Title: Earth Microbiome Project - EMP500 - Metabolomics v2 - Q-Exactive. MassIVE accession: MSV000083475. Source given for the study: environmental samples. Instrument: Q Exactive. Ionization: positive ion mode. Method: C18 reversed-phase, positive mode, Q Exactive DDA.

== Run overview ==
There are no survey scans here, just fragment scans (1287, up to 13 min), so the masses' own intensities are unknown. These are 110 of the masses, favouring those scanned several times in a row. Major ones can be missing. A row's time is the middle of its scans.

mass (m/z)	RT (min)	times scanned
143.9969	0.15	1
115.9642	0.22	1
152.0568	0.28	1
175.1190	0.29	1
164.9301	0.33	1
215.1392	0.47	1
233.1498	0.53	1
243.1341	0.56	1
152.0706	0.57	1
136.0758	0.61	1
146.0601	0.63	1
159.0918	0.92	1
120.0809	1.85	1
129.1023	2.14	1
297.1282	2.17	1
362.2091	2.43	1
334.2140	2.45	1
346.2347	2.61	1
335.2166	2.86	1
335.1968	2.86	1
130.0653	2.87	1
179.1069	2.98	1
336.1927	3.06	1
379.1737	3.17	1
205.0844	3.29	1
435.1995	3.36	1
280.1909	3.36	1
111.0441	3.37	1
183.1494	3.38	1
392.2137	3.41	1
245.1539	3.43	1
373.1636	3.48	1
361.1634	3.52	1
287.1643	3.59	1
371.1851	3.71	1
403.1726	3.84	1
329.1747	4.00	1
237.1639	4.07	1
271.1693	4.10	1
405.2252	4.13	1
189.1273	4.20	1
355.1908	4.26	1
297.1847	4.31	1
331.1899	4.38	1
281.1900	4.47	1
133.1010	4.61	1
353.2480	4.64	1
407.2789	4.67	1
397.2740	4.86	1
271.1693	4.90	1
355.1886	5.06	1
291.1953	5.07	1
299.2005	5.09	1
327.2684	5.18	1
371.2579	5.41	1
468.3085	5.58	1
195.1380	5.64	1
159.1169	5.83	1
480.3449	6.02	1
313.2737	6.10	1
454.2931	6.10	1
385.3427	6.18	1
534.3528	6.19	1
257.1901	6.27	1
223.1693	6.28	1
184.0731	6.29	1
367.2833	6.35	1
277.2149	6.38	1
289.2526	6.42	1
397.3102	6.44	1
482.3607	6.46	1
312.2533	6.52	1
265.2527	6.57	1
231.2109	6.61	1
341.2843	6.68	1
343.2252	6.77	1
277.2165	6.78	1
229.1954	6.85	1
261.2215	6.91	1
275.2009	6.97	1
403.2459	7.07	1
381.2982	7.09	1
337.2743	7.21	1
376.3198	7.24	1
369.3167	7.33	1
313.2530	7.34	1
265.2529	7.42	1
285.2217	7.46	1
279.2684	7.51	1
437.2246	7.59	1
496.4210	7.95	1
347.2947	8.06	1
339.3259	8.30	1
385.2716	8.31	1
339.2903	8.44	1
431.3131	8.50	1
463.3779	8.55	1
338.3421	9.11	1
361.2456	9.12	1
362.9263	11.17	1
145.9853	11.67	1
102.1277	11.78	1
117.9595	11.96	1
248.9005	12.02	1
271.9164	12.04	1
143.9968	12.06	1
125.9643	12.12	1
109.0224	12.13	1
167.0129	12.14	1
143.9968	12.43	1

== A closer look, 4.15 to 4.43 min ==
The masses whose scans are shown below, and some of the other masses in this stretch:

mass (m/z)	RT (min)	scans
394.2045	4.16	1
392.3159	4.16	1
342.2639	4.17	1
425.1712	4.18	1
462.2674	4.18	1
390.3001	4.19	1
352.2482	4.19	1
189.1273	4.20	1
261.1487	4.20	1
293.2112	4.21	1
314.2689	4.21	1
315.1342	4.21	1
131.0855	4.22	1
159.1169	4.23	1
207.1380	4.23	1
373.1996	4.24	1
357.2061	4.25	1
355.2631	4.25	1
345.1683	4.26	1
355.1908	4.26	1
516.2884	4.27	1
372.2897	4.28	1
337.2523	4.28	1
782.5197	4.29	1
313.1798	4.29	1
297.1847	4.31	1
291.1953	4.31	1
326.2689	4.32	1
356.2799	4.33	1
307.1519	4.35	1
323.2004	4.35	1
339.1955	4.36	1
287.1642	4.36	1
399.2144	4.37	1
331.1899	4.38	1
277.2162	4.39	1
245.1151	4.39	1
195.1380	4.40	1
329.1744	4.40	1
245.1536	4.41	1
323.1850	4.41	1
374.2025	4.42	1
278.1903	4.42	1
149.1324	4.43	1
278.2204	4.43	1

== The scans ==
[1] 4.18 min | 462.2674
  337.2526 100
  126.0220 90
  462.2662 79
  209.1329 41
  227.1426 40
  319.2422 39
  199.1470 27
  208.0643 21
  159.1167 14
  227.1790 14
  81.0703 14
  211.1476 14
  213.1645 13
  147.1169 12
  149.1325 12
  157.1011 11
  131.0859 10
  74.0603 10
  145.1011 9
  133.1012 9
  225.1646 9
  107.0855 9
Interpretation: Ion formula probably C26H40NO4S+. Confidence 0.64.
Fragment ions:
  74.0603 C3H8NO+
  81.0703 C6H9+
  107.0855 C8H11+
  126.0220 C2H8NO3S+
  149.1325 C11H17+
  157.1011 C12H13+
  208.0643 C7H14NO4S+
  209.1329 C16H17+
  211.1476 C16H19+
  213.1645 C16H21+
  225.1646 C17H21+
  227.1426 C16H19O+
  227.1790 C17H23+
  319.2422 C24H31+
  337.2526 C24H33O+
  462.2662 C26H40NO4S+ (precursor)

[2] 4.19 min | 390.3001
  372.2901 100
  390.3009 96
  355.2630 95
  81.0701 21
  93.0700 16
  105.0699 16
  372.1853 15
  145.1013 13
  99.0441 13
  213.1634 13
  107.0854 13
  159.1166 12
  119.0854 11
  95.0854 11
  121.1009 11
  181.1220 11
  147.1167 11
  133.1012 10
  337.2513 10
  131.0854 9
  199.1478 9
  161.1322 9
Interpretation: Ion formula C24H40NO3+; adduct and structure open. Confidence 0.99.
Fragment ions:
  81.0701 C6H9+
  93.0700 C7H9+
  95.0854 C7H11+
  99.0441 C5H7O2+
  105.0699 C8H9+
  107.0854 C8H11+
  119.0854 C9H11+
  161.1322 C12H17+
  181.1220 C11H17O2+
  199.1478 C15H19+
  213.1634 C16H21+
  355.2630 C24H35O2+ (loss of H2O + NH3)
  372.2901 C24H38NO2+ (loss of H2O)
  390.3009 C24H40NO3+ (precursor)

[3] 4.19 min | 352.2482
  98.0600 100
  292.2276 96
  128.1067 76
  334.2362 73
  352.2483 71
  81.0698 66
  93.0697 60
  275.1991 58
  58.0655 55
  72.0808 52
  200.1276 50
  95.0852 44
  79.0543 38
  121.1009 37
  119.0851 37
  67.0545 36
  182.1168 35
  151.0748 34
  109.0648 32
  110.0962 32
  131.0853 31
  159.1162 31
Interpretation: Ion formula C20H34NO4+; adduct and structure open. Confidence 0.99.
Fragment ions:
  58.0655 C3H8N+
  67.0545 C5H7+
  72.0808 C4H10N+
  79.0543 C6H7+
  81.0698 C6H9+
  93.0697 C7H9+
  95.0852 C7H11+
  98.0600 C5H8NO+
  109.0648 C7H9O+
  110.0962 C7H12N+
  119.0851 C9H11+
  128.1067 C7H14NO+
  151.0748 C9H11O2+
  182.1168 C10H16NO2+
  200.1276 C10H18NO3+
  292.2276 C18H30NO2+ (loss of C2H4O2)
  352.2483 C20H34NO4+ (precursor)

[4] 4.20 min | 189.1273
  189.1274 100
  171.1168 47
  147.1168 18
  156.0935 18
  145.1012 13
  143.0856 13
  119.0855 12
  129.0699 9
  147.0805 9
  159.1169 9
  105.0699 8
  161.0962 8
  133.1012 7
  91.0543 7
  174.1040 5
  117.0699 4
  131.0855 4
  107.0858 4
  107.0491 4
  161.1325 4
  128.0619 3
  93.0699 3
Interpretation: Ion formula C13H17O+; adduct and structure open. Confidence 1.00.
Fragment ions:
  91.0543 C7H7+ (loss of C6H10O)
  93.0699 C7H9+ (loss of C6H8O)
  105.0699 C8H9+ (loss of C5H8O)
  107.0491 C7H7O+ (loss of C6H10)
  107.0858 C8H11+ (loss of C5H6O)
  117.0699 C9H9+ (loss of C4H8O)
  119.0855 C9H11+ (loss of C4H6O)
  129.0699 C10H9+ (loss of C3H8O)
  143.0856 C11H11+ (loss of C2H6O)
  147.0805 C10H11O+ (loss of C3H6)
  156.0935 C12H12+•
  161.0962 C11H13O+ (loss of C2H4)
  161.1325 C12H17+ (loss of CO)
  171.1168 C13H15+ (loss of H2O)
  189.1274 C13H17O+ (precursor)

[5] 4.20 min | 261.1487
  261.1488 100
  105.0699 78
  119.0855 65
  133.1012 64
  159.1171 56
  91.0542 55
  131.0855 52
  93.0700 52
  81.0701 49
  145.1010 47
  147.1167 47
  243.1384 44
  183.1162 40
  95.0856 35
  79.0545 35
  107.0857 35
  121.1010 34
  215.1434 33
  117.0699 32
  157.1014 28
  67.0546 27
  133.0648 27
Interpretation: Ion formula C16H21O3+; adduct and structure open. Confidence 1.00.
Fragment ions:
  67.0546 C5H7+
  79.0545 C6H7+
  81.0701 C6H9+
  91.0542 C7H7+
  93.0700 C7H9+
  95.0856 C7H11+
  105.0699 C8H9+
  107.0857 C8H11+
  117.0699 C9H9+
  119.0855 C9H11+
  133.0648 C9H9O+
  157.1014 C12H13+
  183.1162 C14H15+ (loss of C2H6O3)
  215.1434 C15H19O+ (loss of CH2O2)
  243.1384 C16H19O2+ (loss of H2O)
  261.1488 C16H21O3+ (precursor)

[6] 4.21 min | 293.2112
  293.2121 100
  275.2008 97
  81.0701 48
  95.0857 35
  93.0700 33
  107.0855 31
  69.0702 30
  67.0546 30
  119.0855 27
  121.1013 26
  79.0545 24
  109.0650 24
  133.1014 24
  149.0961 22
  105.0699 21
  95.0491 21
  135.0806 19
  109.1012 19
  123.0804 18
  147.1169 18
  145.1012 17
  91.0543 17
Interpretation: Ion formula C18H29O3+; adduct and structure open. Confidence 1.00. Class: Fatty Acyls.
Fragment ions:
  67.0546 C5H7+
  69.0702 C5H9+
  79.0545 C6H7+
  81.0701 C6H9+
  91.0543 C7H7+
  93.0700 C7H9+
  95.0491 C6H7O+
  95.0857 C7H11+
  105.0699 C8H9+
  107.0855 C8H11+
  109.0650 C7H9O+
  109.1012 C8H13+
  119.0855 C9H11+
  123.0804 C8H11O+
  135.0806 C9H11O+
  149.0961 C10H13O+
  275.2008 C18H27O2+ (loss of H2O)
  293.2121 C18H29O3+ (precursor)

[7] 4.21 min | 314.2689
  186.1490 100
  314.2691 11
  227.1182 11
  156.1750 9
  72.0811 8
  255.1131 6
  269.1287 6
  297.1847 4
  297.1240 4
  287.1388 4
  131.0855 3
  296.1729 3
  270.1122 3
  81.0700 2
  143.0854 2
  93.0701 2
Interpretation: Ion formula C18H36NO3+; adduct and structure open. Confidence 0.96.
Fragment ions:
  72.0811 C4H10N+
  156.1750 C10H22N+
  186.1490 C10H20NO2+
  314.2691 C18H36NO3+ (precursor)

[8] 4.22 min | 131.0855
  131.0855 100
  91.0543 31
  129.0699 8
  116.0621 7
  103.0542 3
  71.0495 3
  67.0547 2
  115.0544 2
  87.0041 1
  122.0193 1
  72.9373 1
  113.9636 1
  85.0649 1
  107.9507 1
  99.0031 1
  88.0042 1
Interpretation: Ion formula C10H11+; adduct and structure open. Confidence 0.94.
Fragment ions:
  67.0547 C5H7+ (loss of C5H4)
  91.0543 C7H7+ (loss of C3H4)
  103.0542 C8H7+ (loss of C2H4)
  115.0544 C9H7+ (loss of CH4)
  116.0621 C9H8+•

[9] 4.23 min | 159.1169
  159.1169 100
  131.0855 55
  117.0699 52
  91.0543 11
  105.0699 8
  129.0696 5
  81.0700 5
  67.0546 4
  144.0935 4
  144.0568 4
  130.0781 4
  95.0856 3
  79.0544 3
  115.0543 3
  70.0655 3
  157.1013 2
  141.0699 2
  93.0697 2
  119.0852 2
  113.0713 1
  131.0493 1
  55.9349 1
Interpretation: Ion formula C12H15+; adduct and structure open. Confidence 1.00.
Fragment ions:
  67.0546 C5H7+ (loss of C7H8)
  79.0544 C6H7+ (loss of C6H8)
  81.0700 C6H9+ (loss of C6H6)
  91.0543 C7H7+ (loss of C5H8)
  95.0856 C7H11+ (loss of C5H4)
  105.0699 C8H9+ (loss of C4H6)
  115.0543 C9H7+ (loss of C3H8)
  117.0699 C9H9+ (loss of C3H6)
  129.0696 C10H9+ (loss of C2H6)

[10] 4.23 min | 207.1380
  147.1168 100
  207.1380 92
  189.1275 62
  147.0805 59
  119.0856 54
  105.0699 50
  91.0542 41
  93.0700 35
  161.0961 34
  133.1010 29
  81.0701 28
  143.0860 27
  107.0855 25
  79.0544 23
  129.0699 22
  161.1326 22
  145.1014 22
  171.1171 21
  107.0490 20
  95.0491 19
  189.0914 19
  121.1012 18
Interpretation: Likely formula C13H18O2 ([M+H]+, ion C13H19O2+). Confidence 0.76.
Fragment ions:
  79.0544 C6H7+
  81.0701 C6H9+
  91.0542 C7H7+
  93.0700 C7H9+
  95.0491 C6H7O+
  105.0699 C8H9+
  107.0490 C7H7O+
  107.0855 C8H11+
  119.0856 C9H11+ (loss of C4H8O2)
  129.0699 C10H9+
  143.0860 C11H11+
  147.0805 C10H11O+ (loss of C3H8O)
  161.0961 C11H13O+ (loss of C2H6O)
  161.1326 C12H17+ (loss of CH2O2)
  171.1171 C13H15+ (loss of 2 H2O)
  189.1275 C13H17O+ (loss of H2O)
  207.1380 C13H19O2+ (precursor)
Structure candidates for C13H18O2 [M+H]+, most likely first:
  CC1=CCC2(O1)C(C)=CC(=O)CC2(C)C, p=0.05
  4-Oxo-b-ionone, CC(=O)C=CC1=C(C)C(=O)CCC1(C)C, p=0.05
  3,5,5-trimethyl-4-[(E)-3-oxobut-1-enyl]cyclohex-2-en-1-one, CC(=O)C=CC1C(C)=CC(=O)CC1(C)C, p=0.05
  C=C1C=CCC(C)(C)C1(O)C=CC(C)=O, p=0.03
  something else, p=0.82

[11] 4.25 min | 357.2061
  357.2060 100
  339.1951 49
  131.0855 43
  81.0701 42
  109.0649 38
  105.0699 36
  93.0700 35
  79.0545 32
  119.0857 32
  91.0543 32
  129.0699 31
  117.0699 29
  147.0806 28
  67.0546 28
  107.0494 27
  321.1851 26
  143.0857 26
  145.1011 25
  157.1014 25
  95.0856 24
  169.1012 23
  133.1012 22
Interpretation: Ion formula C22H29O4+; adduct and structure open. Confidence 0.94.
Fragment ions:
  67.0546 C5H7+
  79.0545 C6H7+
  81.0701 C6H9+
  91.0543 C7H7+
  93.0700 C7H9+
  95.0856 C7H11+
  105.0699 C8H9+
  107.0494 C7H7O+
  109.0649 C7H9O+
  117.0699 C9H9+
  119.0857 C9H11+
  129.0699 C10H9+
  143.0857 C11H11+
  147.0806 C10H11O+
  157.1014 C12H13+
  169.1012 C13H13+
  321.1851 C22H25O2+ (loss of 2 H2O)
  339.1951 C22H27O3+ (loss of H2O)
  357.2060 C22H29O4+ (precursor)

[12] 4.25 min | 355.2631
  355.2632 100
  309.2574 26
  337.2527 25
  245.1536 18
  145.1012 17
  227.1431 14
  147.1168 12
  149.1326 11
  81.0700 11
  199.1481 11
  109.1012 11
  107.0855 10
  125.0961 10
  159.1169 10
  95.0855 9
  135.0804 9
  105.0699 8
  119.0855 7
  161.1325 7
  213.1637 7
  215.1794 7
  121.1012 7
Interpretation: Ion formula C24H35O2+; adduct and structure open. Confidence 1.00. Class: Steroids and steroid derivatives.
Fragment ions:
  81.0700 C6H9+
  95.0855 C7H11+
  105.0699 C8H9+
  107.0855 C8H11+
  109.1012 C8H13+
  119.0855 C9H11+
  125.0961 C8H13O+
  135.0804 C9H11O+
  149.1326 C11H17+
  161.1325 C12H17+
  199.1481 C15H19+
  213.1637 C16H21+
  215.1794 C16H23+
  227.1431 C16H19O+
  245.1536 C16H21O2+
  309.2574 C23H33+ (loss of CH2O2)
  337.2527 C24H33O+ (loss of H2O)
  355.2632 C24H35O2+ (precursor)

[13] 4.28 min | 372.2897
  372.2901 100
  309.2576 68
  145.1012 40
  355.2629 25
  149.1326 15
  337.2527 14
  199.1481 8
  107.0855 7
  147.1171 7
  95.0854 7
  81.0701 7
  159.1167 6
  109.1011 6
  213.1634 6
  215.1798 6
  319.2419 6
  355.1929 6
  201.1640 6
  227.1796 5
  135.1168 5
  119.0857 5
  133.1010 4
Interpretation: Ion formula C24H38NO2+; adduct and structure open. Confidence 0.98.
Fragment ions:
  81.0701 C6H9+
  95.0854 C7H11+
  107.0855 C8H11+
  109.1011 C8H13+
  119.0857 C9H11+
  149.1326 C11H17+
  199.1481 C15H19+
  201.1640 C15H21+
  213.1634 C16H21+
  215.1798 C16H23+
  227.1796 C17H23+
  309.2576 C23H33+ (loss of CH5NO2)
  319.2419 C24H31+ (loss of 2 H2O + NH3)
  337.2527 C24H33O+ (loss of H2O + NH3)
  355.2629 C24H35O2+ (loss of NH3)
  372.2901 C24H38NO2+ (precursor)

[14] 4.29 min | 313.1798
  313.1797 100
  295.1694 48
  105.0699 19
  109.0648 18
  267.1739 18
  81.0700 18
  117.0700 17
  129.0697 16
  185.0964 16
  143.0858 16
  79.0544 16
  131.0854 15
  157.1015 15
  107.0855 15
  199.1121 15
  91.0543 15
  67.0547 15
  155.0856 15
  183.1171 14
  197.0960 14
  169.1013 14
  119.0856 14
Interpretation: Ion formula C20H25O3+; adduct and structure open. Confidence 1.00.
Fragment ions:
  67.0547 C5H7+
  79.0544 C6H7+
  81.0700 C6H9+
  91.0543 C7H7+
  105.0699 C8H9+
  107.0855 C8H11+
  109.0648 C7H9O+
  117.0700 C9H9+
  119.0856 C9H11+
  129.0697 C10H9+
  143.0858 C11H11+
  155.0856 C12H11+
  157.1015 C12H13+
  169.1013 C13H13+
  183.1171 C14H15+
  185.0964 C13H13O+
  197.0960 C14H13O+
  199.1121 C14H15O+
  267.1739 C19H23O+ (loss of CH2O2)
  295.1694 C20H23O2+ (loss of H2O)
  313.1797 C20H25O3+ (precursor)

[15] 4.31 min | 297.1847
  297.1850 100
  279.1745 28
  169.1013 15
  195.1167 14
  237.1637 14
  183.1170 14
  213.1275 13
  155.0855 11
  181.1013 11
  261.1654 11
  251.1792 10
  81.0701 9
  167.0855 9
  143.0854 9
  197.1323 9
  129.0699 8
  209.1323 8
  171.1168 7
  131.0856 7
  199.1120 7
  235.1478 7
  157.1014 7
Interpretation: Ion formula C20H25O2+; adduct and structure open. Confidence 1.00.
Fragment ions:
  81.0701 C6H9+
  129.0699 C10H9+
  143.0854 C11H11+
  155.0855 C12H11+
  157.1014 C12H13+
  167.0855 C13H11+
  169.1013 C13H13+
  171.1168 C13H15+
  181.1013 C14H13+
  183.1170 C14H15+
  195.1167 C15H15+
  197.1323 C15H17+
  199.1120 C14H15O+ (loss of C6H10O)
  209.1323 C16H17+ (loss of C4H8O2)
  213.1275 C15H17O+ (loss of C5H8O)
  235.1478 C18H19+ (loss of C2H6O2)
  237.1637 C18H21+ (loss of C2H4O2)
  251.1792 C19H23+ (loss of CH2O2)
  279.1745 C20H23O+ (loss of H2O)
  297.1850 C20H25O2+ (precursor)

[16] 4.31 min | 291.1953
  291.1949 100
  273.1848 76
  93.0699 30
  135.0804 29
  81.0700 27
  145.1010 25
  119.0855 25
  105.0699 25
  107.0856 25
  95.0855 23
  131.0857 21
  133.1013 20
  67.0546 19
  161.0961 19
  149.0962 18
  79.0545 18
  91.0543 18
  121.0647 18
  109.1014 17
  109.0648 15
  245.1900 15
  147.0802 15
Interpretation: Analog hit: Prostaglandin A1 | CCCCCC(O)C=CC1C=CC(=O)C1CCCCCCC(=O)O | [M+H-H2O]+ | delta -28.0313 | -C2H4. That gives C18H27O3+. The formula is firmer than the structure.
Fragment ions:
  67.0546 C5H7+
  79.0545 C6H7+
  81.0700 C6H9+
  91.0543 C7H7+
  93.0699 C7H9+
  95.0855 C7H11+
  105.0699 C8H9+
  107.0856 C8H11+
  109.0648 C7H9O+
  109.1014 C8H13+
  119.0855 C9H11+
  121.0647 C8H9O+
  135.0804 C9H11O+
  147.0802 C10H11O+
  161.0961 C11H13O+
  245.1900 C17H25O+ (loss of CH2O2)
  273.1848 C18H25O2+ (loss of H2O)
  291.1949 C18H27O3+ (precursor)

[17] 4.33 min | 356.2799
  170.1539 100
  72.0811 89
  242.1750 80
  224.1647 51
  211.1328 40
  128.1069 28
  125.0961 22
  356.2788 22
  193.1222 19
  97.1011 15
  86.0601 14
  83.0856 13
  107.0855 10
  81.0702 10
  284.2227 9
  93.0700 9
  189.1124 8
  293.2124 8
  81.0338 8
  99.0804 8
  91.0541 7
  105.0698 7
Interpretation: Ion formula C20H38NO4+; adduct and structure open. Confidence 0.98.
Fragment ions:
  72.0811 C4H10N+
  81.0338 C5H5O+
  81.0702 C6H9+
  83.0856 C6H11+
  86.0601 C4H8NO+
  91.0541 C7H7+
  93.0700 C7H9+
  97.1011 C7H13+
  99.0804 C6H11O+
  105.0698 C8H9+
  107.0855 C8H11+
  125.0961 C8H13O+
  128.1069 C7H14NO+
  170.1539 C10H20NO+
  189.1124 C9H17O4+
  193.1222 C12H17O2+
  211.1328 C12H19O3+
  224.1647 C13H22NO2+
  242.1750 C13H24NO3+
  284.2227 C16H30NO3+ (loss of C4H8O)
  356.2788 C20H38NO4+ (precursor)

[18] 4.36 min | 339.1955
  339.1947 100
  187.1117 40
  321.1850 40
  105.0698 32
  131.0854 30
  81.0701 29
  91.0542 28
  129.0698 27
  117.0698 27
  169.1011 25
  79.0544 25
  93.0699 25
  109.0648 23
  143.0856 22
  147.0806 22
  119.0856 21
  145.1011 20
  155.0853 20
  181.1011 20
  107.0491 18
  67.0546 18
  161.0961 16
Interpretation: Ion formula C22H27O3+; adduct and structure open. Confidence 1.00.
Fragment ions:
  67.0546 C5H7+
  79.0544 C6H7+
  81.0701 C6H9+
  91.0542 C7H7+
  93.0699 C7H9+
  105.0698 C8H9+
  107.0491 C7H7O+
  109.0648 C7H9O+
  117.0698 C9H9+
  119.0856 C9H11+
  129.0698 C10H9+
  143.0856 C11H11+
  147.0806 C10H11O+
  155.0853 C12H11+
  161.0961 C11H13O+
  169.1011 C13H13+
  181.1011 C14H13+
  187.1117 C13H15O+
  321.1850 C22H25O2+ (loss of H2O)
  339.1947 C22H27O3+ (precursor)

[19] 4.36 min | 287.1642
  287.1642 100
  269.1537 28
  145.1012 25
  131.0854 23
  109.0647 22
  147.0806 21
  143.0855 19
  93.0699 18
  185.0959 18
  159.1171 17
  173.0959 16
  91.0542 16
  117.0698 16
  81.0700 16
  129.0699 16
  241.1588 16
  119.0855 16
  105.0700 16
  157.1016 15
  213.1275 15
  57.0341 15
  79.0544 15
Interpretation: Ion formula C18H23O3+; adduct and structure open. Confidence 0.99.
Fragment ions:
  57.0341 C3H5O+
  79.0544 C6H7+
  81.0700 C6H9+
  91.0542 C7H7+
  93.0699 C7H9+
  105.0700 C8H9+
  109.0647 C7H9O+
  117.0698 C9H9+
  119.0855 C9H11+
  129.0699 C10H9+
  143.0855 C11H11+
  147.0806 C10H11O+
  157.1016 C12H13+
  173.0959 C12H13O+
  185.0959 C13H13O+
  213.1275 C15H17O+ (loss of C3H6O2)
  241.1588 C17H21O+ (loss of CH2O2)
  269.1537 C18H21O2+ (loss of H2O)
  287.1642 C18H23O3+ (precursor)

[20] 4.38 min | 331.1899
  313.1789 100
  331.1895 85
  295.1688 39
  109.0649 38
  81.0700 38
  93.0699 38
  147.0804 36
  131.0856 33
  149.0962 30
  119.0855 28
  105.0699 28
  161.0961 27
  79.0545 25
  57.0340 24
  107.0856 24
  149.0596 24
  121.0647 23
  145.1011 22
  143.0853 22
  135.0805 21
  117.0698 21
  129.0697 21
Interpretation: Ion formula C20H27O4+; adduct and structure open. Confidence 0.99.
Fragment ions:
  57.0340 C3H5O+
  79.0545 C6H7+
  81.0700 C6H9+
  93.0699 C7H9+
  105.0699 C8H9+
  107.0856 C8H11+
  109.0649 C7H9O+
  117.0698 C9H9+
  119.0855 C9H11+
  121.0647 C8H9O+
  129.0697 C10H9+
  135.0805 C9H11O+
  143.0853 C11H11+
  147.0804 C10H11O+
  149.0596 C9H9O2+
  149.0962 C10H13O+
  161.0961 C11H13O+
  295.1688 C20H23O2+ (loss of 2 H2O)
  313.1789 C20H25O3+ (loss of H2O)
  331.1895 C20H27O4+ (precursor)

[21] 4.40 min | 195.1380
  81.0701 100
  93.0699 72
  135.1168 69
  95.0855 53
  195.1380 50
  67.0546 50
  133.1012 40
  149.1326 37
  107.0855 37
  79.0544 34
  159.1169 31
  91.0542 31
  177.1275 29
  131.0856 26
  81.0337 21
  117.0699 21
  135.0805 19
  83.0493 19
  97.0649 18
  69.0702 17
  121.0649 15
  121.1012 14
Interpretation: Ion formula C12H19O2+; adduct and structure open. Confidence 1.00.
Fragment ions:
  67.0546 C5H7+
  69.0702 C5H9+
  79.0544 C6H7+
  81.0337 C5H5O+
  81.0701 C6H9+
  83.0493 C5H7O+
  91.0542 C7H7+
  93.0699 C7H9+
  95.0855 C7H11+
  97.0649 C6H9O+ (loss of C6H10O)
  107.0855 C8H11+ (loss of C4H8O2)
  117.0699 C9H9+
  121.0649 C8H9O+ (loss of C4H10O)
  135.0805 C9H11O+ (loss of C3H8O)
  149.1326 C11H17+ (loss of CH2O2)
  177.1275 C12H17O+ (loss of H2O)
  195.1380 C12H19O2+ (precursor)

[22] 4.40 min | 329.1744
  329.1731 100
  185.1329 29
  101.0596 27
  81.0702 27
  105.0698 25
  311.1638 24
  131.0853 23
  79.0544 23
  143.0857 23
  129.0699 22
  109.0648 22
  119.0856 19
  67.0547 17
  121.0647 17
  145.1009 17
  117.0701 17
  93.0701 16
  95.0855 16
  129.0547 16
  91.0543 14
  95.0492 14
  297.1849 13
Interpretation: Ion formula probably C20H25O4+. Confidence 0.54.
Fragment ions:
  67.0547 C5H7+
  79.0544 C6H7+
  81.0702 C6H9+
  91.0543 C7H7+
  93.0701 C7H9+
  95.0492 C6H7O+
  95.0855 C7H11+
  101.0596 C5H9O2+
  105.0698 C8H9+
  109.0648 C7H9O+
  117.0701 C9H9+
  119.0856 C9H11+
  121.0647 C8H9O+
  129.0547 C6H9O3+
  129.0699 C10H9+
  143.0857 C11H11+
  185.1329 C14H17+
  311.1638 C20H23O3+ (loss of H2O)
  329.1731 C20H25O4+ (precursor)

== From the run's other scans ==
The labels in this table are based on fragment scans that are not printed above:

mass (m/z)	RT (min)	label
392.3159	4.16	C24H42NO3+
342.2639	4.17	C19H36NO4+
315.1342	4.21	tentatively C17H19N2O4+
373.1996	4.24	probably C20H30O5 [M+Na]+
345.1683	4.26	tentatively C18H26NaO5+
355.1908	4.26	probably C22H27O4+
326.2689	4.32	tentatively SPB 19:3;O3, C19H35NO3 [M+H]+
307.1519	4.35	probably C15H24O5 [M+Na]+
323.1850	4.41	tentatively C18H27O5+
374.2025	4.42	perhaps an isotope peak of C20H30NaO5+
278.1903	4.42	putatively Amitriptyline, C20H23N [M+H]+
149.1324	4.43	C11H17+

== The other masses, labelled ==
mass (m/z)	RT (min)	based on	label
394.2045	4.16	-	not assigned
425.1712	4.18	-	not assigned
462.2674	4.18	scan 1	tentatively C26H40NO4S+
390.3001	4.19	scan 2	C24H40NO3+
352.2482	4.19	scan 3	C20H34NO4+
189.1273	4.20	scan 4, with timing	probably [M+H-H2O]+ of the molecule that gives 207.1380 (C13H18O2)
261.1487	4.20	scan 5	C16H21O3+
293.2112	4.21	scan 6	C18H29O3+
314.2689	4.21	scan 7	C18H36NO3+
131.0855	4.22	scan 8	C10H11+
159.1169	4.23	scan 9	C12H15+
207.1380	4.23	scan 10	probably C13H18O2 [M+H]+
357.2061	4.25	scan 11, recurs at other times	C22H29O4+ (perhaps background, or a peak's tail)
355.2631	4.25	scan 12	C24H35O2+
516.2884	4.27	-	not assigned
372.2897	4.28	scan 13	C24H38NO2+
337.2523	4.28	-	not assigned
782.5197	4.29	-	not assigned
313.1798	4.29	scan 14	C20H25O3+
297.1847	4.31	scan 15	C20H25O2+
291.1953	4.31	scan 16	C18H27O3+
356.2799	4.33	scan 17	C20H38NO4+
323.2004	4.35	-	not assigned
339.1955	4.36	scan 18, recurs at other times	C22H27O3+ (perhaps background, or a peak's tail)
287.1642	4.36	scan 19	C18H23O3+
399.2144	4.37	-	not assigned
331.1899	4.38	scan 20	C20H27O4+
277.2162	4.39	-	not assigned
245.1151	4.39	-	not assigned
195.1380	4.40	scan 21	C12H19O2+
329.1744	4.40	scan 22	tentatively C20H25O4+
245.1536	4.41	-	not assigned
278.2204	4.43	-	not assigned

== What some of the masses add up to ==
- At 4.23 min, 2 masses probably come from one molecule, C13H18O2: 207.1380 [M+H]+ and 189.1273 [M+H-H2O]+.